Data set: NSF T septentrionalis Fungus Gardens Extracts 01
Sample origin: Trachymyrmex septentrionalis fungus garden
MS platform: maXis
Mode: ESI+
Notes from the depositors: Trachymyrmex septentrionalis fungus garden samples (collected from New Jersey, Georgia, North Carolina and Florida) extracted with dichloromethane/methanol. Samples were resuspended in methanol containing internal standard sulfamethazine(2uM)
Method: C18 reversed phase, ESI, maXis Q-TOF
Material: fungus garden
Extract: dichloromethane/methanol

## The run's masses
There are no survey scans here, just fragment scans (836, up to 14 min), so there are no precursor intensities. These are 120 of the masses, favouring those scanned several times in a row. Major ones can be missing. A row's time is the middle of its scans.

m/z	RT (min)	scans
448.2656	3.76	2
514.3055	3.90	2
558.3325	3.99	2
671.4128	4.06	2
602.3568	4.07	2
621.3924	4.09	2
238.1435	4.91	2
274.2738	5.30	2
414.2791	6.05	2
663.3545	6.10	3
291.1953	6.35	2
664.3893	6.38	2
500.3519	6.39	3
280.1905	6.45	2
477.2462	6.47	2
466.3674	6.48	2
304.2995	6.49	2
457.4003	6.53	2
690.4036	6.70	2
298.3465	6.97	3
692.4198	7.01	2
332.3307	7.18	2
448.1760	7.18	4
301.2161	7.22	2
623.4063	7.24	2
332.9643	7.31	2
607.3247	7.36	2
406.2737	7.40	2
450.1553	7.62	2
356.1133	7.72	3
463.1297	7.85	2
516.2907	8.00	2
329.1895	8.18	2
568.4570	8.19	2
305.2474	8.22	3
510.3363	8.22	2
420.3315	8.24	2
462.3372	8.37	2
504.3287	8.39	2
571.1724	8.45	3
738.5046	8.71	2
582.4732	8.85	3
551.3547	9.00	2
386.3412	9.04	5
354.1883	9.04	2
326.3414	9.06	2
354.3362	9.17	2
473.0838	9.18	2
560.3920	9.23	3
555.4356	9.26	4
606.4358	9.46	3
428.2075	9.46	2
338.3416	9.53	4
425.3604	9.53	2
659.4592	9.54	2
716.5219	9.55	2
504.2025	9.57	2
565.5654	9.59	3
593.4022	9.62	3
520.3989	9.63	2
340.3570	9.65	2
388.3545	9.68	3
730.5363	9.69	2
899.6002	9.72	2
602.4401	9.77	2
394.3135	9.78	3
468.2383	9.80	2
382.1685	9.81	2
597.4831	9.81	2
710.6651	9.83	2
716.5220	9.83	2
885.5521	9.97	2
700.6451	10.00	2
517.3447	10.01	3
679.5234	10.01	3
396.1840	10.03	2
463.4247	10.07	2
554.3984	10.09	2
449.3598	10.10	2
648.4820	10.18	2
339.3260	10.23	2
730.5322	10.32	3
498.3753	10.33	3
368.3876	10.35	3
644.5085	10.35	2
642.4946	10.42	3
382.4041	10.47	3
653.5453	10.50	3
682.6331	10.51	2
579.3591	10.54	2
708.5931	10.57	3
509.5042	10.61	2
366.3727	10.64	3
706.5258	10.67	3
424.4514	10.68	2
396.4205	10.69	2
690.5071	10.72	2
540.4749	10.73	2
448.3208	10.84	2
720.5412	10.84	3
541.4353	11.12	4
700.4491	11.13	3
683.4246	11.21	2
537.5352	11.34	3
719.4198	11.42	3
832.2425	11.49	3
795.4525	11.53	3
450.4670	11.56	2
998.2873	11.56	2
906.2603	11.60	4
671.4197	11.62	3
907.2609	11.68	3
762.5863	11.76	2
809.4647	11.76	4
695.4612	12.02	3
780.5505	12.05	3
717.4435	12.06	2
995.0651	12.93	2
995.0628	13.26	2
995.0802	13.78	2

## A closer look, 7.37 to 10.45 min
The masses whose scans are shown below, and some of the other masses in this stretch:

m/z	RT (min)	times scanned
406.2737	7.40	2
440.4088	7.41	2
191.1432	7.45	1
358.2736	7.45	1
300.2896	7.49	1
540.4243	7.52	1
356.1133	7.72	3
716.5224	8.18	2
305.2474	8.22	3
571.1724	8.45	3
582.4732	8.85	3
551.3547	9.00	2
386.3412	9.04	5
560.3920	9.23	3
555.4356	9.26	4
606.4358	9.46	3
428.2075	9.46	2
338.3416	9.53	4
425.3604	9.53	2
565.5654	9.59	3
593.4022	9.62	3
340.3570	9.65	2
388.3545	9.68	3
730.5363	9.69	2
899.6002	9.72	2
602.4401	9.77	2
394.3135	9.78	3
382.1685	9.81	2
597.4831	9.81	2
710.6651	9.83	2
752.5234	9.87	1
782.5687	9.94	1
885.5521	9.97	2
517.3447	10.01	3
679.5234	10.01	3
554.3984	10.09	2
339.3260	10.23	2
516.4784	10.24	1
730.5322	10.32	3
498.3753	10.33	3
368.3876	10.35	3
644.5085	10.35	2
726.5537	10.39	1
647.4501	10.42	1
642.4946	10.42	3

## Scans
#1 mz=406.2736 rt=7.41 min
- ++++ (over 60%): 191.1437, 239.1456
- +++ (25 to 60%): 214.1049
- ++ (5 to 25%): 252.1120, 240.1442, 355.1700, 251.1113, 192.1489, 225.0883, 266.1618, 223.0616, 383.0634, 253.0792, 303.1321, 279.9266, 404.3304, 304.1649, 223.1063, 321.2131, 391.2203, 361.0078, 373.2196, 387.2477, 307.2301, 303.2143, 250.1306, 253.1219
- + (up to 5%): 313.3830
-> Composition C27H36NO2+; not identified further. This scan alone may not settle the call. Some main peaks are unassigned, so the spectrum may be mixed.

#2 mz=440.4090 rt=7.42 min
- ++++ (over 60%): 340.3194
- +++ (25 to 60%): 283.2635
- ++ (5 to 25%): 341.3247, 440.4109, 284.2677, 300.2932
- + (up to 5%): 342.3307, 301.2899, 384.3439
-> Best ion formula, uncertain: C27H54NO3+. This scan alone may not settle the call.
Peaks:
283.2635 = C18H35O2+
340.3194 = C21H42NO2+
440.4109 = C27H54NO3+ precursor

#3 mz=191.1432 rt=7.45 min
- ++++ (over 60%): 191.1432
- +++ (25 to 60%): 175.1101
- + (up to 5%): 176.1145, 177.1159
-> Composition C13H19O+; not identified further. This scan alone may not settle the call.

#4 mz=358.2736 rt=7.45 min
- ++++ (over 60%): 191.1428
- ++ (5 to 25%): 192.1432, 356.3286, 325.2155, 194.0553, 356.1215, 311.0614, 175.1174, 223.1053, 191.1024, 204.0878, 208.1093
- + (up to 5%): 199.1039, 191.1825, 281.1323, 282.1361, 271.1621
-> Best ion formula, uncertain: C23H36NO2+. This scan alone may not settle the call.
Peaks:
191.1428 = C13H19O+

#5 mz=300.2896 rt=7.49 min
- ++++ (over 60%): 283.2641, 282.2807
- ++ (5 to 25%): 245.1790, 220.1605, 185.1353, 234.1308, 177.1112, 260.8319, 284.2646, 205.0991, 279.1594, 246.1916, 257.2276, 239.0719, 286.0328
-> Composition C18H38NO2+; not identified further. This scan alone may not settle the call.

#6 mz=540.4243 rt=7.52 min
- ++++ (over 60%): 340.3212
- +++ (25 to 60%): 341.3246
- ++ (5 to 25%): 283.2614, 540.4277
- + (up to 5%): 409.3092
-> Best ion formula, uncertain: C31H58NO6+. This scan alone may not settle the call.
Peaks:
340.3212 = C21H42NO2+
409.3092 = C28H41O2+
540.4277 = C31H58NO6+ precursor

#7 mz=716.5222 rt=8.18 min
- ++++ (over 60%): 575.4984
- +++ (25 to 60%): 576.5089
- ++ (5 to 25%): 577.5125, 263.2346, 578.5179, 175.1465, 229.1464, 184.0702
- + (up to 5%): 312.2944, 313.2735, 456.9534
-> Composition C39H75NO8P+; not identified further.

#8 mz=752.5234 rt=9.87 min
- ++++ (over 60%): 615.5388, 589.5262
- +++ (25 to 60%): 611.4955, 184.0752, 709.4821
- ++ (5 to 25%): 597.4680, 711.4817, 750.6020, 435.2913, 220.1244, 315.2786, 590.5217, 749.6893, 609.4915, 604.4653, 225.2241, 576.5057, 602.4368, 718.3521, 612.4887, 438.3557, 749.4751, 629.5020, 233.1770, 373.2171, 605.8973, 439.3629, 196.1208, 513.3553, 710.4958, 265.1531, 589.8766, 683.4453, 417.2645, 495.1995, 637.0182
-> Best ion formula, uncertain: C40H76NNaO8P+. This scan alone may not settle the call.

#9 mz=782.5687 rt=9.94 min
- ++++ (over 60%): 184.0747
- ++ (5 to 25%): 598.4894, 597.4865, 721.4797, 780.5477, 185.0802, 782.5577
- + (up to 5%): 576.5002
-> Ion C44H81NO8P+, likely [M+H]+ of C44H80NO8P; structure open. Likely class: Glycerophospholipids.
Peaks:
184.0747 = C12H10NO+
576.5002 = C36H66NO4+

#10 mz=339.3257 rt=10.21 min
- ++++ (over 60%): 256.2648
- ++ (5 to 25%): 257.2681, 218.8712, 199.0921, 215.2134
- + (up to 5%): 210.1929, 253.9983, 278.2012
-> Best ion formula, uncertain: C22H43O2+. This scan alone may not settle the call. Some main peaks are unassigned, so the spectrum may be mixed.

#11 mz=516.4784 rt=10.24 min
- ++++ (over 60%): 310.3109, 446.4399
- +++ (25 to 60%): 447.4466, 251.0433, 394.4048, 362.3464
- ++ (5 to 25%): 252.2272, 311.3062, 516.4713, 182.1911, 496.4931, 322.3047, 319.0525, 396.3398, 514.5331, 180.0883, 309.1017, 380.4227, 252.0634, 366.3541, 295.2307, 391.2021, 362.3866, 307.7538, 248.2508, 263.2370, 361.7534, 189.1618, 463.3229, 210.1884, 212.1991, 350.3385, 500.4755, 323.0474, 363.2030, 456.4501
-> Best ion formula, uncertain: C34H62NO2+. This scan alone may not settle the call.

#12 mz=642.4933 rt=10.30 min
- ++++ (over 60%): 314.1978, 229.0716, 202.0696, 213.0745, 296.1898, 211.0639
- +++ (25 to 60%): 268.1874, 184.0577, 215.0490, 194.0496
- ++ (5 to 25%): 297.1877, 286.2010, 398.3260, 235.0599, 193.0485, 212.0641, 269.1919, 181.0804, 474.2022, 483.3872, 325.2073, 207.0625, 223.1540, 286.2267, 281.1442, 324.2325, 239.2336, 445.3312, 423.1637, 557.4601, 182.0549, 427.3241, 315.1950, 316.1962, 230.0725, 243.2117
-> Best ion formula, uncertain: C36H68NO8+. This ion alone may not settle the call.

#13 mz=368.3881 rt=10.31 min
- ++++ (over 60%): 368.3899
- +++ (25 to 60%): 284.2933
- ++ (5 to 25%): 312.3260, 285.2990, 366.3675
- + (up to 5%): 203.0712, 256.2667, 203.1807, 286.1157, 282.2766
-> Ion C24H50NO+, likely [M+H]+ of C24H49NO; structure open. Likely class: Fatty Acyls. This scan alone may not settle the call.
Peaks:
284.2933 = C18H38NO+
312.3260 = C20H42NO+
368.3899 = C24H50NO+ precursor

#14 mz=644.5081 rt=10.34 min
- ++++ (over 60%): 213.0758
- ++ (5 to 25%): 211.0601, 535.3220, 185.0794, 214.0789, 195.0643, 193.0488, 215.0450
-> Best ion formula, uncertain: C36H70NO8+. This scan alone may not settle the call.
Peaks:
193.0488 = C10H9O4+
195.0643 = C10H11O4+
211.0601 = C10H11O5+
213.0758 = C10H13O5+

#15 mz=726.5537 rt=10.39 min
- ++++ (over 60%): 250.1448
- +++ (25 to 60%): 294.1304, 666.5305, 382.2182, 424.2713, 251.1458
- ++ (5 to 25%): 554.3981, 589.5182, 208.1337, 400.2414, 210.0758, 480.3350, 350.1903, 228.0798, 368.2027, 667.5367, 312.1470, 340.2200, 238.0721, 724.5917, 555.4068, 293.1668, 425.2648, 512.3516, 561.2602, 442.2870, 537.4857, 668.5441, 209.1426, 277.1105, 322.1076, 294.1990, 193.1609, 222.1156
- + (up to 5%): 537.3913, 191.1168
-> Best ion formula, uncertain: C41H76NO9+. This scan alone may not settle the call.

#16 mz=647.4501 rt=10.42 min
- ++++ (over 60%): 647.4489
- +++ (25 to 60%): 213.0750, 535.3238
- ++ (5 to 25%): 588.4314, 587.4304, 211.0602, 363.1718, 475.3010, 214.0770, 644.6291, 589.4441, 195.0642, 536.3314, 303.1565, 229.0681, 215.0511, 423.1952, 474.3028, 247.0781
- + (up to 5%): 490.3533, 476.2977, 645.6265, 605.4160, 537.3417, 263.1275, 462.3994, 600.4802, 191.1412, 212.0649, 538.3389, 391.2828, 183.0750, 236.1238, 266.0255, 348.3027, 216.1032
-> Ion C36H64NaO8+, likely [M+Na]+ of C36H64O8; structure open.
Peaks:
191.1412 = C11H20NaO+
195.0642 = C10H11O4+
211.0602 = C10H11O5+
213.0750 = C10H13O5+
229.0681 = C8H14NaO6+
247.0781 = C8H16NaO7+
263.1275 = C15H19O4+
303.1565 = C16H24NaO4+
475.3010 = C26H44NaO6+
535.3238 = C28H48NaO8+
536.3314 = C28H49NaO8+•
647.4489 = C36H64NaO8+ precursor

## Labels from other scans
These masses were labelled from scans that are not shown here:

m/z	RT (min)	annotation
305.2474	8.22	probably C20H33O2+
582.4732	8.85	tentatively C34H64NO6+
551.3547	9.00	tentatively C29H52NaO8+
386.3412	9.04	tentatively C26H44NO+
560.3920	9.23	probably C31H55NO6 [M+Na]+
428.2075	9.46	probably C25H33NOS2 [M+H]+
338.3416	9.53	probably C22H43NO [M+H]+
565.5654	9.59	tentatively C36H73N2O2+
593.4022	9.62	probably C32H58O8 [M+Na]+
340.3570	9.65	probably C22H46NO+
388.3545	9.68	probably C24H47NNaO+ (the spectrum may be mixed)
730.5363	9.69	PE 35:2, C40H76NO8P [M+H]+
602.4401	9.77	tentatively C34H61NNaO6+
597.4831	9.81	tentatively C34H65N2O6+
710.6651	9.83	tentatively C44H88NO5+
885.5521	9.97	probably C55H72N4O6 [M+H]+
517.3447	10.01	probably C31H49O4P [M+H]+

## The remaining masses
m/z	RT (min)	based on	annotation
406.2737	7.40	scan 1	probably C27H36NO2+ (the spectrum may be mixed)
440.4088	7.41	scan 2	tentatively C27H54NO3+
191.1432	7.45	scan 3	probably C13H19O+
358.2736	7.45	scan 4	tentatively C23H36NO2+
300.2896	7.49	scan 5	probably C18H38NO2+
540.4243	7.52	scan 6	tentatively C31H58NO6+
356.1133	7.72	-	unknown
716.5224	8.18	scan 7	probably C39H75NO8P+
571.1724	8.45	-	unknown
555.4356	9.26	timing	probably [M+NH4]+ of the molecule that gives 560.3920 (C31H55NO6)
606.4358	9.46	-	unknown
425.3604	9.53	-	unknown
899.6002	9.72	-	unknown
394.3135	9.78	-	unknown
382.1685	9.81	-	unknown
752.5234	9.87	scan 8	tentatively C40H76NNaO8P+
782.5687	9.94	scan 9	probably C44H80NO8P [M+H]+
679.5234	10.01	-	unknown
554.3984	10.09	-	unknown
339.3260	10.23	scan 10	tentatively C22H43O2+ (the spectrum may be mixed)
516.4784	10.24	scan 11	tentatively C34H62NO2+
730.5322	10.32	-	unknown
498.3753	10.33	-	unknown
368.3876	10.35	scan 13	probably C24H49NO [M+H]+
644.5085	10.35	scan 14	tentatively C36H70NO8+
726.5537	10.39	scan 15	tentatively C41H76NO9+
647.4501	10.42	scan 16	probably C36H64O8 [M+Na]+
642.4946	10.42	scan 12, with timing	probably [M+NH4]+ of the molecule that gives 647.4501 (C36H64O8)

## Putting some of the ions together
- At 9.23 min, 2 masses probably come from one molecule, C31H55NO6: 560.3920 [M+Na]+ and 555.4356 [M+NH4]+.
- At 10.42 min, 2 masses probably come from one molecule, C36H64O8: 647.4501 [M+Na]+ and 642.4946 [M+NH4]+.